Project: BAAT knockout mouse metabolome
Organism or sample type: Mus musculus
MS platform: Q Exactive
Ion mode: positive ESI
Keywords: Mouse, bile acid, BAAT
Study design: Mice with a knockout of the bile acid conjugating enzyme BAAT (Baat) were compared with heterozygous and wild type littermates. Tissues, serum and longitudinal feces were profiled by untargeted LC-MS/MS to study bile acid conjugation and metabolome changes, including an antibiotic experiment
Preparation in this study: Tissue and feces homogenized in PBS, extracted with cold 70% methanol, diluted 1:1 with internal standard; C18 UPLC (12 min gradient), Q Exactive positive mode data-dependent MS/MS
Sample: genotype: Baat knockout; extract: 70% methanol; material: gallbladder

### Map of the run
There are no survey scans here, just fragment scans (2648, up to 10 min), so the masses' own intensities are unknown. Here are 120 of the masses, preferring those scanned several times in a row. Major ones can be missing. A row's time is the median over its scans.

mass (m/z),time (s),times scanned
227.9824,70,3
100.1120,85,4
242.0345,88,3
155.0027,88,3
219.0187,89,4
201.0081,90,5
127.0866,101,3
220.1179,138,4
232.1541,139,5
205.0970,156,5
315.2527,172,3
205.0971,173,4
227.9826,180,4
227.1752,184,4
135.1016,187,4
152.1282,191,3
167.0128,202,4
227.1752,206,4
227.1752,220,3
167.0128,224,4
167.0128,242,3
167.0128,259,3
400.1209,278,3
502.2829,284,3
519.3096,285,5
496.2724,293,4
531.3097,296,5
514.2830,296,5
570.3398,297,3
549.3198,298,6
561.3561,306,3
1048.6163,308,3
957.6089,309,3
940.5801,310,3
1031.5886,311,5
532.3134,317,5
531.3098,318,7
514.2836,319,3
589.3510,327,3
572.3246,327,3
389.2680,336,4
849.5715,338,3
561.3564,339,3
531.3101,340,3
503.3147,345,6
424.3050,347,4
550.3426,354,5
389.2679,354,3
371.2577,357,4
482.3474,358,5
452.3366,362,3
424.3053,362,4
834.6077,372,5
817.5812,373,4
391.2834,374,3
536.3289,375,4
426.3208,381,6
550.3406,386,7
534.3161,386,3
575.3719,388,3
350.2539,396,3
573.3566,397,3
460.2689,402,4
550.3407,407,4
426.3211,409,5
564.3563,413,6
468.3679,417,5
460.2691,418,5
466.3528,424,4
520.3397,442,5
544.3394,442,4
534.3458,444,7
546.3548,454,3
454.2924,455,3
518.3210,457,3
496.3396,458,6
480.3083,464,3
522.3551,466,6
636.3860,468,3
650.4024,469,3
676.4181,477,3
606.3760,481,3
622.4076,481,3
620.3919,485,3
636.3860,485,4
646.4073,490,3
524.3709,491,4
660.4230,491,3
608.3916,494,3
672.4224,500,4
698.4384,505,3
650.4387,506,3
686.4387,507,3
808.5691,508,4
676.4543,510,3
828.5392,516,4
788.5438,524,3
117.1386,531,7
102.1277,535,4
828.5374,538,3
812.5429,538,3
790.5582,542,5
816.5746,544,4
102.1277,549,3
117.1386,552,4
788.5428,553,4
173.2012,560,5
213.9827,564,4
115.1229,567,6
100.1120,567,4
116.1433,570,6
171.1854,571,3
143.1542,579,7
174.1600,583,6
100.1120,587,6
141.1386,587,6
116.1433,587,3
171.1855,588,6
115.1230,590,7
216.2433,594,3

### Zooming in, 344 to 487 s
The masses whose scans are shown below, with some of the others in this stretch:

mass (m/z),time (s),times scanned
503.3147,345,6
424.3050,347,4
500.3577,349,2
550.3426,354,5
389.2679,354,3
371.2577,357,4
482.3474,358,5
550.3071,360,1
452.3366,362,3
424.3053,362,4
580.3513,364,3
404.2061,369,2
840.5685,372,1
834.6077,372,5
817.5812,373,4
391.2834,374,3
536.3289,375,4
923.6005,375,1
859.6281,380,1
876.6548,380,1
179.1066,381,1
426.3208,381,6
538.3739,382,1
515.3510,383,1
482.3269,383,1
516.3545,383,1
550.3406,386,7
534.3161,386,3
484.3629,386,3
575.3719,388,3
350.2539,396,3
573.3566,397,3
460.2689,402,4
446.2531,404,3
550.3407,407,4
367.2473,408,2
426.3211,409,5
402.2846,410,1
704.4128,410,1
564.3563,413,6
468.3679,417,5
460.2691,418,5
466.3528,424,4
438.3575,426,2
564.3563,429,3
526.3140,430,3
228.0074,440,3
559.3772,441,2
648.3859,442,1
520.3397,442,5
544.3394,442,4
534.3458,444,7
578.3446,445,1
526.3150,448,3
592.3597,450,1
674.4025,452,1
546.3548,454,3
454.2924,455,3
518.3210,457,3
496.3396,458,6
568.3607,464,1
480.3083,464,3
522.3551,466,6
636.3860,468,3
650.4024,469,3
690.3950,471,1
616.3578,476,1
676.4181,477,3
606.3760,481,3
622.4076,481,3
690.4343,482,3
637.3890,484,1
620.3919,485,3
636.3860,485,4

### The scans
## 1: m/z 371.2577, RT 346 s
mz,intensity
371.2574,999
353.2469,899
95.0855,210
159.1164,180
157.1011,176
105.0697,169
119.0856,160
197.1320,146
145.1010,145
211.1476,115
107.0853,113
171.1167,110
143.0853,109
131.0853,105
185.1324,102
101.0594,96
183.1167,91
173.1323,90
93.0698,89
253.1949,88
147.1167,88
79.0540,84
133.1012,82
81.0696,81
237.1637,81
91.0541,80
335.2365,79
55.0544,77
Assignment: Ion formula C24H35O3+; adduct and structure open. Estimated probability 1.00. Likely class: Steroids and steroid derivatives. May be an in-source fragment.
Fragment ions:
  55.0544: C4H7+
  79.0540: C6H7+
  81.0696: C6H9+
  91.0541: C7H7+
  93.0698: C7H9+
  95.0855: C7H11+
  101.0594: C5H9O2+
  105.0697: C8H9+
  107.0853: C8H11+
  119.0856: C9H11+
  131.0853: C10H11+
  133.1012: C10H13+
  143.0853: C11H11+
  145.1010: C11H13+
  147.1167: C11H15+
  157.1011: C12H13+
  159.1164: C12H15+
  171.1167: C13H15+
  173.1323: C13H17+ (C11H18O3 lost)
  183.1167: C14H15+ (C10H20O3 lost)
  185.1324: C14H17+ (C10H18O3 lost)
  197.1320: C15H17+ (C9H18O3 lost)
  211.1476: C16H19+ (C8H16O3 lost)
  237.1637: C18H21+ (C6H14O3 lost)
  253.1949: C19H25+ (C5H10O3 lost)
  335.2365: C24H31O+ (2 H2O lost)
  353.2469: C24H33O2+ (H2O lost)
  371.2574: C24H35O3+ (precursor)

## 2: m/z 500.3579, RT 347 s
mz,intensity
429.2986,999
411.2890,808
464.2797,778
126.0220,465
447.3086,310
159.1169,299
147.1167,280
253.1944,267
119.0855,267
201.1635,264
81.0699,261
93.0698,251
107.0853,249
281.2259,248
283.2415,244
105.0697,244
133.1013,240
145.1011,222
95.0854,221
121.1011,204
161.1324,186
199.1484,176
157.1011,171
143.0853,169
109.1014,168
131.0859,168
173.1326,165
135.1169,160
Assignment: Ion C27H50NO7+, likely [M+NH4]+ of C27H46O7; structure open. Estimated probability 0.97. Likely class: Steroids and steroid derivatives.
Fragment ions:
  81.0699: C6H9+
  93.0698: C7H9+
  95.0854: C7H11+
  105.0697: C8H9+
  107.0853: C8H11+
  109.1014: C8H13+
  119.0855: C9H11+
  121.1011: C9H13+
  131.0859: C10H11+
  133.1013: C10H13+
  135.1169: C10H15+
  143.0853: C11H11+
  145.1011: C11H13+
  147.1167: C11H15+
  157.1011: C12H13+
  159.1169: C12H15+
  161.1324: C12H17+
  173.1326: C13H17+
  199.1484: C15H19+
  201.1635: C15H21+
  253.1944: C19H25+
  411.2890: C27H39O3+
  429.2986: C27H41O4+
  447.3086: C27H43O5+ (2 H2O + NH3 lost)

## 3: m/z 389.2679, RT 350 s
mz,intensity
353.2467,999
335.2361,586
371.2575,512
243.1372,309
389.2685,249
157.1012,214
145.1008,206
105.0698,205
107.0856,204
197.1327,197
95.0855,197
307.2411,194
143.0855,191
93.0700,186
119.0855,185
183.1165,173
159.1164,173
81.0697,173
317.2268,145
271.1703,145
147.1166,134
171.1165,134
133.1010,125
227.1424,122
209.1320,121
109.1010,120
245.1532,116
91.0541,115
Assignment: Ion formula C24H37O4+; adduct and structure open. Estimated probability 1.00. Likely class: Steroids and steroid derivatives.
Fragment ions:
  81.0697: C6H9+
  91.0541: C7H7+
  93.0700: C7H9+
  95.0855: C7H11+
  105.0698: C8H9+
  107.0856: C8H11+
  109.1010: C8H13+
  119.0855: C9H11+
  133.1010: C10H13+
  143.0855: C11H11+
  145.1008: C11H13+
  147.1166: C11H15+
  157.1012: C12H13+
  159.1164: C12H15+
  171.1165: C13H15+
  183.1165: C14H15+
  197.1327: C15H17+ (C9H20O4 lost)
  209.1320: C16H17+
  227.1424: C16H19O+ (C8H18O3 lost)
  243.1372: C16H19O2+ (C8H18O2 lost)
  245.1532: C16H21O2+ (C8H16O2 lost)
  307.2411: C23H31+
  317.2268: C24H29+
  335.2361: C24H31O+ (3 H2O lost)
  353.2467: C24H33O2+ (2 H2O lost)
  371.2575: C24H35O3+ (H2O lost)
  389.2685: C24H37O4+ (precursor)

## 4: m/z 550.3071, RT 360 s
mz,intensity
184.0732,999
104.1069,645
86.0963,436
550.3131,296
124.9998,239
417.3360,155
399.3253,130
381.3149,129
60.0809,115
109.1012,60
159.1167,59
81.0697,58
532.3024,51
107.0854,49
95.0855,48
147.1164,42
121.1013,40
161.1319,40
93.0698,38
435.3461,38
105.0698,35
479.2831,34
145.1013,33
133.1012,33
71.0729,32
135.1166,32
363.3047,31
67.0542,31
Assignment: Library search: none. Ranked ion formulas (unconfirmed): C33H45NO4P+, score 0.15. Small ions: 159.1167 C12H15+, 109.1012 C8H13+, 104.1069 C5H14NO+, 86.0963 C5H12N+, 81.0697 C6H9+, 60.0809 C3H10N+. Often a marker: 104.1069 (choline); isomers are possible.

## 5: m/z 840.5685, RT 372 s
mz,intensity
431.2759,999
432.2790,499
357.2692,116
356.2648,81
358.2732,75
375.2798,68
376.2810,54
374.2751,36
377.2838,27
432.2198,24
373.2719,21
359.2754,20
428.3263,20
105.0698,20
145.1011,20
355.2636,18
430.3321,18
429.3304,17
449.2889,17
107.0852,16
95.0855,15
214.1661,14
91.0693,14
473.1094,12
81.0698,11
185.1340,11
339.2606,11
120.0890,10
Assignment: Ion formula probably C48H80NaO10+. The selected precursor is its M+1 isotope peak. Estimated probability 0.82.

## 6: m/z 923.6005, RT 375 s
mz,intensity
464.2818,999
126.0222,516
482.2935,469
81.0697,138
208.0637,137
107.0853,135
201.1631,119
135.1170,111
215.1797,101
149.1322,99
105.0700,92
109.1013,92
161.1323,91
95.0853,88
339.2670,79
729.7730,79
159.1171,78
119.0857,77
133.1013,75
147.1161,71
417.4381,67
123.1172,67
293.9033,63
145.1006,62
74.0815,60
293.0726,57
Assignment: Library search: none. Formula: undetermined. Small ions: 161.1323 C12H17+, 159.1171 C12H15+, 149.1322 C11H17+, 147.1161 C11H15+, 145.1006 C11H13+, 135.1170 C10H15+, 133.1013 C10H13+, 123.1172 C9H15+, 119.0857 C9H11+, 109.1013 C8H13+, 107.0853 C8H11+, 105.0700 C8H9+, 95.0853 C7H11+, 81.0697 C6H9+.

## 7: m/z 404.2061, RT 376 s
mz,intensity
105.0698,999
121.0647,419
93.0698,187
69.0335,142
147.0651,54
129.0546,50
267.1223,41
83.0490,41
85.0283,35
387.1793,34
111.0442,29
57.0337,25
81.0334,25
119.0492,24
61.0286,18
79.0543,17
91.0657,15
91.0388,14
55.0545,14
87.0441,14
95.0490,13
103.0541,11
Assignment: Ion C22H30NO6+, likely [M+NH4]+ of C22H26O6; structure open. Estimated probability 0.98.
Structure candidates for C22H26O6 [M+NH4]+, most likely first:
  Cc1ccc(C2OC3COC(c4ccc(C)cc4)OC3C(C(O)CO)O2)cc1, p=0.47
  Cc1ccc(C2OCC(C(O)C(O)C3COC(c4ccc(C)cc4)O3)O2)cc1, p=0.09
  Cc1ccccc1C1OC2COC(c3ccccc3C)OC2C(C(O)CO)O1, p=0.04
  Cc1ccc(C2OCC(C3OC(c4ccc(C)cc4)OC3C(O)CO)O2)cc1, p=0.03
  not listed, p=0.37
Fragment ions:
  69.0335: C4H5O+
  83.0490: C5H7O+
  93.0698: C7H9+
  105.0698: C8H9+
  121.0647: C8H9O+
  129.0546: C6H9O3+
  147.0651: C6H11O4+
  267.1223: C14H19O5+ (C8H11NO lost)

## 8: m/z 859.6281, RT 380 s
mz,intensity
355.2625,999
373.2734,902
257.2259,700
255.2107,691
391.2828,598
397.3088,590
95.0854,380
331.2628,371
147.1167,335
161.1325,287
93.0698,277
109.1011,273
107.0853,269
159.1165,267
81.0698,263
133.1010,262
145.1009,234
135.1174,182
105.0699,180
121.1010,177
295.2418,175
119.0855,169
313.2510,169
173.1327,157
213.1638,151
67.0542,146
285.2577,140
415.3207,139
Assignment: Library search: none. Formula: undetermined. Small ions: 173.1327 C13H17+, 161.1325 C12H17+, 159.1165 C12H15+, 147.1167 C11H15+, 145.1009 C11H13+, 135.1174 C10H15+, 133.1010 C10H13+, 121.1010 C9H13+, 119.0855 C9H11+, 109.1011 C8H13+, 107.0853 C8H11+, 105.0699 C8H9+, 95.0854 C7H11+, 93.0698 C7H9+, 81.0698 C6H9+, 67.0542 C5H7+.

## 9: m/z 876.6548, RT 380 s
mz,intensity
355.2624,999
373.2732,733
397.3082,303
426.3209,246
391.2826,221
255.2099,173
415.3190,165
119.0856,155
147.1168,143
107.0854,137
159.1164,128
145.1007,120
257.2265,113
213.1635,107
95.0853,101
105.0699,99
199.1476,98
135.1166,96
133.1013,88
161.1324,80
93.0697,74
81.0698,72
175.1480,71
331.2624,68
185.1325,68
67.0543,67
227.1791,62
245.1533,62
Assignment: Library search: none. Formula: undetermined. Small ions: 161.1324 C12H17+, 159.1164 C12H15+, 147.1168 C11H15+, 145.1007 C11H13+, 135.1166 C10H15+, 133.1013 C10H13+, 119.0856 C9H11+, 107.0854 C8H11+, 105.0699 C8H9+, 95.0853 C7H11+, 93.0697 C7H9+, 81.0698 C6H9+, 67.0543 C5H7+.

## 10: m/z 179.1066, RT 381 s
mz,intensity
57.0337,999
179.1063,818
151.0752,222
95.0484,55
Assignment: Ion C11H15O2+, likely [M+H]+ of C11H14O2; structure open. Estimated probability 0.91.
Structure candidates for C11H14O2 [M+H]+, most likely first:
  1-(4-ethoxyphenyl)propan-1-one, CCOc1ccc(C(=O)CC)cc1, p=0.18
  1-(3-ethoxyphenyl)propan-1-one, CCOc1cccc(C(=O)CC)c1, p=0.12
  5-phenylvaleric acid, O=C(O)CCCCc1ccccc1, p=0.11
  not listed, p=0.59
Fragment ions:
  57.0337: C3H5O+ (C8H10O lost)
  95.0484: C6H7O+ (C5H8O lost)
  151.0752: C9H11O2+ (C2H4 lost)
  179.1063: C11H15O2+ (precursor)

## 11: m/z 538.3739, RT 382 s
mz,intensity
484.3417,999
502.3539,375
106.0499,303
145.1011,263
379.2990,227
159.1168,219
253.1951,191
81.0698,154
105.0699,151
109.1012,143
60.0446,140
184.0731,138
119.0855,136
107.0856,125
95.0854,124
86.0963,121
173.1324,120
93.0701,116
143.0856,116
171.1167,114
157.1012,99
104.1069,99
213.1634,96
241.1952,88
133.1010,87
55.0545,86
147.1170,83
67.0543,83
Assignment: Ion C30H52NO7+, likely [M+H]+ of C30H51NO7; structure open. Estimated probability 0.98.
Structure candidates for C30H51NO7 [M+H]+, most likely first:
  CC(CCCC(C)C1CCC2C3C(O)CC4CC(O)CCC4(C)C3CC(O)C12C)C(=O)NC(CO)C(=O)O (in silico), p=0.15
  not listed, p=0.85
Fragment ions:
  55.0545: C4H7+
  60.0446: C2H6NO+
  67.0543: C5H7+
  81.0698: C6H9+
  86.0963: C5H12N+
  93.0701: C7H9+
  95.0854: C7H11+
  104.1069: C5H14NO+
  105.0699: C8H9+
  106.0499: C3H8NO3+
  107.0856: C8H11+
  109.1012: C8H13+
  119.0855: C9H11+
  133.1010: C10H13+
  143.0856: C11H11+
  145.1011: C11H13+
  147.1170: C11H15+
  157.1012: C12H13+
  159.1168: C12H15+
  171.1167: C13H15+
  173.1324: C13H17+
  213.1634: C16H21+
  241.1952: C18H25+
  253.1951: C19H25+
  379.2990: C27H39O+
  484.3417: C30H46NO4+ (3 H2O lost)
  502.3539: C30H48NO5+ (2 H2O lost)

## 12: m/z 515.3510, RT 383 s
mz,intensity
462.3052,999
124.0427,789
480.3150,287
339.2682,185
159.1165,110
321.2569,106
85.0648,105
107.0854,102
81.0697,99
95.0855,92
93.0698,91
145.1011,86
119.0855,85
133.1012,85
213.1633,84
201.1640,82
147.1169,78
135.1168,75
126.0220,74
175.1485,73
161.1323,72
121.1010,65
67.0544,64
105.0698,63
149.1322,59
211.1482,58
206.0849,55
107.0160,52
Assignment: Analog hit: Taurochenodeoxycholic acid | CC(CCC(=O)NCCS(=O)(=O)O)C1CCC2C3C(O)CC4CC(O)CCC4(C)C3CCC12C | [M+NH4]+ | delta -1.9793 | +CH2 -O. Ion C27H51N2O5S+, neutral C27H47NO5S. The scaffold is a hypothesis.
Fragment ions:
  67.0544: C5H7+
  81.0697: C6H9+
  85.0648: C5H9O+
  93.0698: C7H9+
  95.0855: C7H11+
  105.0698: C8H9+
  107.0854: C8H11+
  119.0855: C9H11+
  121.1010: C9H13+
  124.0427: C3H10NO2S+
  126.0220: C2H8NO3S+
  133.1012: C10H13+
  135.1168: C10H15+
  145.1011: C11H13+
  147.1169: C11H15+
  149.1322: C11H17+
  159.1165: C12H15+
  161.1323: C12H17+
  175.1485: C13H19+
  201.1640: C15H21+
  206.0849: C8H16NO3S+
  339.2682: C24H35O+
  462.3052: C27H44NO3S+ (2 H2O + NH3 lost)
  480.3150: C27H46NO4S+ (H2O + NH3 lost)

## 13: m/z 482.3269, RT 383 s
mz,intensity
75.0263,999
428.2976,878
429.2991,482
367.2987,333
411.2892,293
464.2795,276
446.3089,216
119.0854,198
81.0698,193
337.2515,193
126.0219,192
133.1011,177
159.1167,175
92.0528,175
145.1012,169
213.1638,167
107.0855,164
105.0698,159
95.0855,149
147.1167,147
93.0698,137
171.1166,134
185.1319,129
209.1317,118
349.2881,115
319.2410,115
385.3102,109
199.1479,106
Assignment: Ion C27H48NO4S+, likely [M+H]+ of C27H47NO4S; structure open. Estimated probability 0.94. Likely class: Steroids and steroid derivatives.
Structure candidates for C27H47NO4S [M+H]+, most likely first:
  CSCCNC(=O)CCC(C)C1CCC2C3C(O)CC4CC(O)CCC4(C)C3CC(O)C12C, p=0.45
  CSCCNC(=O)CCC(C)C1CCC2C3C(O)C(O)C4CC(O)CCC4(C)C3CCC12C, p=0.14
  CSCCNC(=O)CCC(C)C1C(O)CC2C3C(O)CC4CC(O)CCC4(C)C3CCC21C (in silico), p=0.03
  not listed, p=0.38
Fragment ions:
  75.0263: C3H7S+
  81.0698: C6H9+
  92.0528: C3H10NS+
  93.0698: C7H9+
  95.0855: C7H11+
  105.0698: C8H9+
  107.0855: C8H11+
  119.0854: C9H11+
  126.0219: C2H8NO3S+
  133.1011: C10H13+
  145.1012: C11H13+
  147.1167: C11H15+
  159.1167: C12H15+
  171.1166: C13H15+
  185.1319: C14H17+
  199.1479: C15H19+
  209.1317: C16H17+
  213.1638: C16H21+
  319.2410: C24H31+
  337.2515: C24H33O+
  349.2881: C26H37+
  367.2987: C26H39O+
  385.3102: C26H41O2+
  428.2976: C27H42NOS+ (3 H2O lost)
  446.3089: C27H44NO2S+ (2 H2O lost)

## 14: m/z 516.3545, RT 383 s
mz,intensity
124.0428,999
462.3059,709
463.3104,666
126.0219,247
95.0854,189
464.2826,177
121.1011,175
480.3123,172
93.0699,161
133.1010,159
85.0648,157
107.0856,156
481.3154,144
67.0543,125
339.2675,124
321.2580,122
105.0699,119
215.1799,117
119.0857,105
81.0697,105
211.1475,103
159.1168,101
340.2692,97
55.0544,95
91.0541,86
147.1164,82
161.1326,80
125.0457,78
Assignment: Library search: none. Formula: undetermined. Small ions: 161.1326 C12H17+, 159.1168 C12H15+, 147.1164 C11H15+, 133.1010 C10H13+, 121.1011 C9H13+, 119.0857 C9H11+, 107.0856 C8H11+, 105.0699 C8H9+, 95.0854 C7H11+, 93.0699 C7H9+, 91.0541 C7H7+, 85.0648 C5H9O+, 81.0697 C6H9+, 67.0543 C5H7+, 55.0544 C4H7+.

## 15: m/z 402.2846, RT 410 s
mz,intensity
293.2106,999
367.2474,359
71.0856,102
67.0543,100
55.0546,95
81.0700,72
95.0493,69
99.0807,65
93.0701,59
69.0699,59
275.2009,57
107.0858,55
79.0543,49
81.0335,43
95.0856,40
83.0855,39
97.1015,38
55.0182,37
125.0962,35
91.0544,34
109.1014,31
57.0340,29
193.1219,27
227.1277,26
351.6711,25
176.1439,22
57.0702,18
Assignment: A weak lead: MG 18:3;O2, C21H36O6, [M+NH4]+. Estimated probability 0.69.
Fragment ions:
  55.0546: C4H7+
  67.0543: C5H7+
  69.0699: C5H9+
  71.0856: C5H11+
  79.0543: C6H7+
  81.0335: C5H5O+
  81.0700: C6H9+
  93.0701: C7H9+
  95.0493: C6H7O+
  95.0856: C7H11+
  99.0807: C6H11O+
  107.0858: C8H11+
  275.2009: C18H27O2+
  293.2106: C18H29O3+
  367.2474: C21H35O5+ (H2O + NH3 lost)

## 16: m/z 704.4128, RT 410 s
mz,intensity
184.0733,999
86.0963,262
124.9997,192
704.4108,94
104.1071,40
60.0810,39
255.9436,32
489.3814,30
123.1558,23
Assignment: Ion formula probably C35H63NO11P+.
Fragment ions:
  86.0963: C5H12N+
  104.1071: C5H14NO+
  124.9997: C2H6O4P+
  184.0733: C5H15NO4P+
  704.4108: C35H63NO11P+ (precursor)

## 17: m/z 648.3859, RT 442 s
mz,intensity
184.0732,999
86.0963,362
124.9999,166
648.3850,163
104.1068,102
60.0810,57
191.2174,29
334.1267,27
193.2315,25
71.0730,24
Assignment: Ion C32H59NO10P+, likely [M+H]+ of C32H58NO10P; structure open. Estimated probability 0.72. Likely class: Glycerophospholipids.
Fragment ions:
  60.0810: C3H10N+
  86.0963: C5H12N+
  104.1068: C5H14NO+
  124.9999: C2H6O4P+
  184.0732: C5H15NO4P+
  648.3850: C32H59NO10P+ (precursor)

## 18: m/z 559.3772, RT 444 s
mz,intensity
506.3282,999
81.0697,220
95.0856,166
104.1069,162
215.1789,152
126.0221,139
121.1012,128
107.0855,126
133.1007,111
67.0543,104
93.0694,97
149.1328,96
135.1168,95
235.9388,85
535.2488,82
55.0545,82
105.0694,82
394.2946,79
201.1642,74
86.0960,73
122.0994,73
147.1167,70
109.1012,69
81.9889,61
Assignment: Ion C29H55N2O6S+, likely [M+NH4]+ of C29H51NO6S; structure open. Estimated probability 0.90. Likely class: Steroids and steroid derivatives.
Structure candidates for C29H51NO6S [M+NH4]+, most likely first:
  3alpha,7alpha-dihydroxy-5beta-cholestan-26-oyl taurine, CC(CCCC(C)C1CCC2C3C(O)CC4CC(O)CCC4(C)C3CCC12C)C(=O)NCCS(=O)(=O)O, p=0.20
  not listed, p=0.80
Fragment ions:
  55.0545: C4H7+
  67.0543: C5H7+
  81.0697: C6H9+
  86.0960: C5H12N+
  93.0694: C7H9+
  95.0856: C7H11+
  104.1069: C5H14NO+
  105.0694: C8H9+
  107.0855: C8H11+
  109.1012: C8H13+
  121.1012: C9H13+
  126.0221: C2H8NO3S+
  133.1007: C10H13+
  135.1168: C10H15+
  147.1167: C11H15+
  149.1328: C11H17+
  201.1642: C15H21+
  215.1789: C16H23+
  394.2946: C23H40NO4+ (C6H15NO2S lost)
  506.3282: C29H48NO4S+ (2 H2O + NH3 lost)

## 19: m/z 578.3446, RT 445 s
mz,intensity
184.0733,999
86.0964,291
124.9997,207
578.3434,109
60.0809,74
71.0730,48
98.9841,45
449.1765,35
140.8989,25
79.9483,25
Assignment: Likely the lipid PC 20:2;O (C28H52NO9P, [M+H]+). Estimated probability 0.77.
Fragment ions:
  60.0809: C3H10N+
  86.0964: C5H12N+
  98.9841: H4O4P+
  124.9997: C2H6O4P+
  184.0733: C5H15NO4P+
  578.3434: C28H53NO9P+ (precursor)

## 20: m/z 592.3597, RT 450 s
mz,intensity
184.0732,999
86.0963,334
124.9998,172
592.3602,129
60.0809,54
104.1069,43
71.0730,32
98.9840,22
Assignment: Ion formula probably C29H55NO9P+. Estimated probability 0.66. Likely class: Glycerophospholipids.
Fragment ions:
  60.0809: C3H10N+
  86.0963: C5H12N+
  104.1069: C5H14NO+
  124.9998: C2H6O4P+
  184.0732: C5H15NO4P+
  592.3602: C29H55NO9P+ (precursor)

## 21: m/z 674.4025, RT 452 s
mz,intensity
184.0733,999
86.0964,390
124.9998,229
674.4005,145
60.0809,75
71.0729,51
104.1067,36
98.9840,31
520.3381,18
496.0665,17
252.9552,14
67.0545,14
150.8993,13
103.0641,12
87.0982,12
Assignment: Ion C34H61NO10P+, likely [M+H]+ of C34H60NO10P; structure open. Estimated probability 0.71. Likely class: Glycerophospholipids.
Fragment ions:
  60.0809: C3H10N+
  86.0964: C5H12N+
  124.9998: C2H6O4P+
  184.0733: C5H15NO4P+
  674.4005: C34H61NO10P+ (precursor)

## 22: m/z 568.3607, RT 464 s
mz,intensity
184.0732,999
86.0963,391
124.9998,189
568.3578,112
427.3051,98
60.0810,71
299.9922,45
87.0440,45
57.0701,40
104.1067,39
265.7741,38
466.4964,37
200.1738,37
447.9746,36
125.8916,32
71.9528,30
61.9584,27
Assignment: Ion C27H55NO9P+, likely [M+H]+ of C27H54NO9P; structure open. Estimated probability 0.78. Likely class: Glycerophospholipids. A better scan would help confirm this.
Fragment ions:
  57.0701: C4H9+
  60.0810: C3H10N+
  86.0963: C5H12N+
  87.0440: C4H7O2+
  124.9998: C2H6O4P+
  184.0732: C5H15NO4P+
  427.3051: C24H43O6+
  568.3578: C27H55NO9P+ (precursor)

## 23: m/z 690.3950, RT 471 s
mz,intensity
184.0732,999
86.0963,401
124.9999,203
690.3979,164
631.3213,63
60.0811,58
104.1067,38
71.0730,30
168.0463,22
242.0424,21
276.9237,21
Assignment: A weak lead: PC 26:4;O3, C34H60NO11P, [M+H]+. Estimated probability 0.59.
Fragment ions:
  60.0811: C3H10N+
  86.0963: C5H12N+
  124.9999: C2H6O4P+
  184.0732: C5H15NO4P+
  631.3213: C31H52O11P+ (C3H9N lost)
  690.3979: C34H61NO11P+ (precursor)

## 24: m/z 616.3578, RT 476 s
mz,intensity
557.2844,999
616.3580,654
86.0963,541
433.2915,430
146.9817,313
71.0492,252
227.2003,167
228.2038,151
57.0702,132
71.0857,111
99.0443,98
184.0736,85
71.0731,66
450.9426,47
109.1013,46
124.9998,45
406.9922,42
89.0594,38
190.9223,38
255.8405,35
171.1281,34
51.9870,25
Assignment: A weak lead: PC 21:1;O, C29H56NO9P, [M+Na]+. Estimated probability 0.57.
Fragment ions:
  57.0702: C4H9+
  71.0492: C4H7O+
  71.0857: C5H11+
  86.0963: C5H12N+
  99.0443: C5H7O2+
  109.1013: C8H13+
  146.9817: C2H5NaO4P+
  227.2003: C14H27O2+
  433.2915: C24H42NaO5+ (C5H14NO4P lost)
  557.2844: C26H47NaO9P+ (C3H9N lost)
  616.3580: C29H56NNaO9P+ (precursor)

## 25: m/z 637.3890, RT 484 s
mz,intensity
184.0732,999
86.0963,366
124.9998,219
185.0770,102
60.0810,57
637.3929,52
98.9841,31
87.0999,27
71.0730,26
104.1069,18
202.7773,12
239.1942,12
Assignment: Ion formula probably C31H59NO10P+.

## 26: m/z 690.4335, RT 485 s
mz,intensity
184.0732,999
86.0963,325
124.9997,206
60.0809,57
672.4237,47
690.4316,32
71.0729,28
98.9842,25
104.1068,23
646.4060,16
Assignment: Ion formula probably C35H65NO10P+. This ion alone may not settle the call. Estimated probability 0.54.
Fragment ions:
  60.0809: C3H10N+
  86.0963: C5H12N+
  124.9997: C2H6O4P+
  184.0732: C5H15NO4P+
  672.4237: C35H63NO9P+ (H2O lost)
  690.4316: C35H65NO10P+ (precursor)

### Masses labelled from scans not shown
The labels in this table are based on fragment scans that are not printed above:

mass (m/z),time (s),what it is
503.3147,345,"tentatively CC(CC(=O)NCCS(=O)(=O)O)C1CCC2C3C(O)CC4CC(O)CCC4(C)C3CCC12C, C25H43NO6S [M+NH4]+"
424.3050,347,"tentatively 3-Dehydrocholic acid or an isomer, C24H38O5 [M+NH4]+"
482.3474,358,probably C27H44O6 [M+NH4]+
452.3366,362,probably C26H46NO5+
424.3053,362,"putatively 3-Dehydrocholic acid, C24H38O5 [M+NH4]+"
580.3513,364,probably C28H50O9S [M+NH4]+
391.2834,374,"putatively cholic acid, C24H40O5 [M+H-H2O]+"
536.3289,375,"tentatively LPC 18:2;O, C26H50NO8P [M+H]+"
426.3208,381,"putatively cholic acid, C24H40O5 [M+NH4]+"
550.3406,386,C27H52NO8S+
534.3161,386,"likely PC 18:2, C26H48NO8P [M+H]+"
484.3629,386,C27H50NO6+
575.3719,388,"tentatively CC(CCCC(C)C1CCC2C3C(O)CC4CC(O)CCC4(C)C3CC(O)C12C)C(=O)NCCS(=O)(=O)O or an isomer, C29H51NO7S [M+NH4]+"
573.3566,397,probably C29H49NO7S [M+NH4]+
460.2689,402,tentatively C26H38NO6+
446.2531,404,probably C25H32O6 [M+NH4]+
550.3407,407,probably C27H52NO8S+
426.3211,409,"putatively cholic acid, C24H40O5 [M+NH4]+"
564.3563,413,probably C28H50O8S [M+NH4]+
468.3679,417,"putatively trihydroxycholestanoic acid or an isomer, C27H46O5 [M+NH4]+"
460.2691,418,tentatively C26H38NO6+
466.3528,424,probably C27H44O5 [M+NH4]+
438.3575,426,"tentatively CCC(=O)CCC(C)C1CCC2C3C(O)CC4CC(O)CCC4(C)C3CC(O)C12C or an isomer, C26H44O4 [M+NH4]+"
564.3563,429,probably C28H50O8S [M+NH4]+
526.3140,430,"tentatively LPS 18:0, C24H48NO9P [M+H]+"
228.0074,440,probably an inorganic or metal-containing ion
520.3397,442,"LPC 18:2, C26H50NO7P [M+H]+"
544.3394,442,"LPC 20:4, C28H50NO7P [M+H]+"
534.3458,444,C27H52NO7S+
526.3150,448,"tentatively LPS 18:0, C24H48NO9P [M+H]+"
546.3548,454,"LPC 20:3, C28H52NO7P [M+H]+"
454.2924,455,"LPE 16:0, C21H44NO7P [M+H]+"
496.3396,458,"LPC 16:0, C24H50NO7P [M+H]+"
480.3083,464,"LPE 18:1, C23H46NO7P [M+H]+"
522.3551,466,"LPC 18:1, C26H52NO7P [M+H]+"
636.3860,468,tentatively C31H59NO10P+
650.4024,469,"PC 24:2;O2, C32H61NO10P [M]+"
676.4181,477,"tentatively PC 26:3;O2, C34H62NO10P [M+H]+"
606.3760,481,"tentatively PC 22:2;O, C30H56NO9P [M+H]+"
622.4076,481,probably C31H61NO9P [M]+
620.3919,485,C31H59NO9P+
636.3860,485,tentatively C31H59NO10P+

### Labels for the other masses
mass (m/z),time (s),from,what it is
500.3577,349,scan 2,probably C27H46O7 [M+NH4]+
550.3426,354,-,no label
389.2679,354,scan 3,C24H37O4+
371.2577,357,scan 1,C24H35O3+
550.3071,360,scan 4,no label
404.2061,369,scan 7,probably C22H26O6 [M+NH4]+
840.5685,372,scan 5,perhaps an isotope peak of C48H80NaO10+
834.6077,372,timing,probably [2M+NH4]+ of the molecule that gives 391.2834 (putatively cholic acid)
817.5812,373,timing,probably [2M+H]+ of the molecule that gives 391.2834 (putatively cholic acid)
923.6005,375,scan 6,no label
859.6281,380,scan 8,no label
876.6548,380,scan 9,no label
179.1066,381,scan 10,probably C11H14O2 [M+H]+
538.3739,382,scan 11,probably C30H51NO7 [M+H]+
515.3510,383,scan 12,probably C27H47NO5S [M+NH4]+
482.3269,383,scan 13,probably C27H47NO4S [M+H]+
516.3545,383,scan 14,no label
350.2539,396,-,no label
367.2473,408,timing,probably [M+H-H2O]+ of the molecule that gives 402.2846 (tentatively MG 18:3;O2)
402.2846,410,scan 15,"tentatively MG 18:3;O2, C21H36O6 [M+NH4]+"
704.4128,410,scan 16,tentatively C35H63NO11P+
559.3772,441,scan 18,probably C29H51NO6S [M+NH4]+
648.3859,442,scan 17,probably C32H58NO10P [M+H]+
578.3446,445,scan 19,"likely PC 20:2;O, C28H52NO9P [M+H]+"
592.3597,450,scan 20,tentatively C29H55NO9P+
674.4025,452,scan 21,probably C34H60NO10P [M+H]+
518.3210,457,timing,probably [M+Na]+ of the molecule that gives 496.3396 (LPC 16:0)
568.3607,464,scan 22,probably C27H54NO9P [M+H]+
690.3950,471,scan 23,"tentatively PC 26:4;O3, C34H60NO11P [M+H]+"
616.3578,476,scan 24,"tentatively PC 21:1;O, C29H56NO9P [M+Na]+"
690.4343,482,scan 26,tentatively C35H65NO10P+
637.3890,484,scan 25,perhaps an isotope peak of C31H59NO10P+

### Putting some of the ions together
- At 374 s, 3 masses probably come from one molecule, putatively cholic acid (C24H40O5): 391.2834 [M+H-H2O]+, 817.5812 [2M+H]+ and 834.6077 [2M+NH4]+.
- At 410 s, 2 masses probably come from one molecule, tentatively MG 18:3;O2 (C21H36O6): 402.2846 [M+NH4]+ and 367.2473 [M+H-H2O]+.
- At 458 s, 2 masses probably come from one molecule, LPC 16:0 (C24H50NO7P): 496.3396 [M+H]+ and 518.3210 [M+Na]+.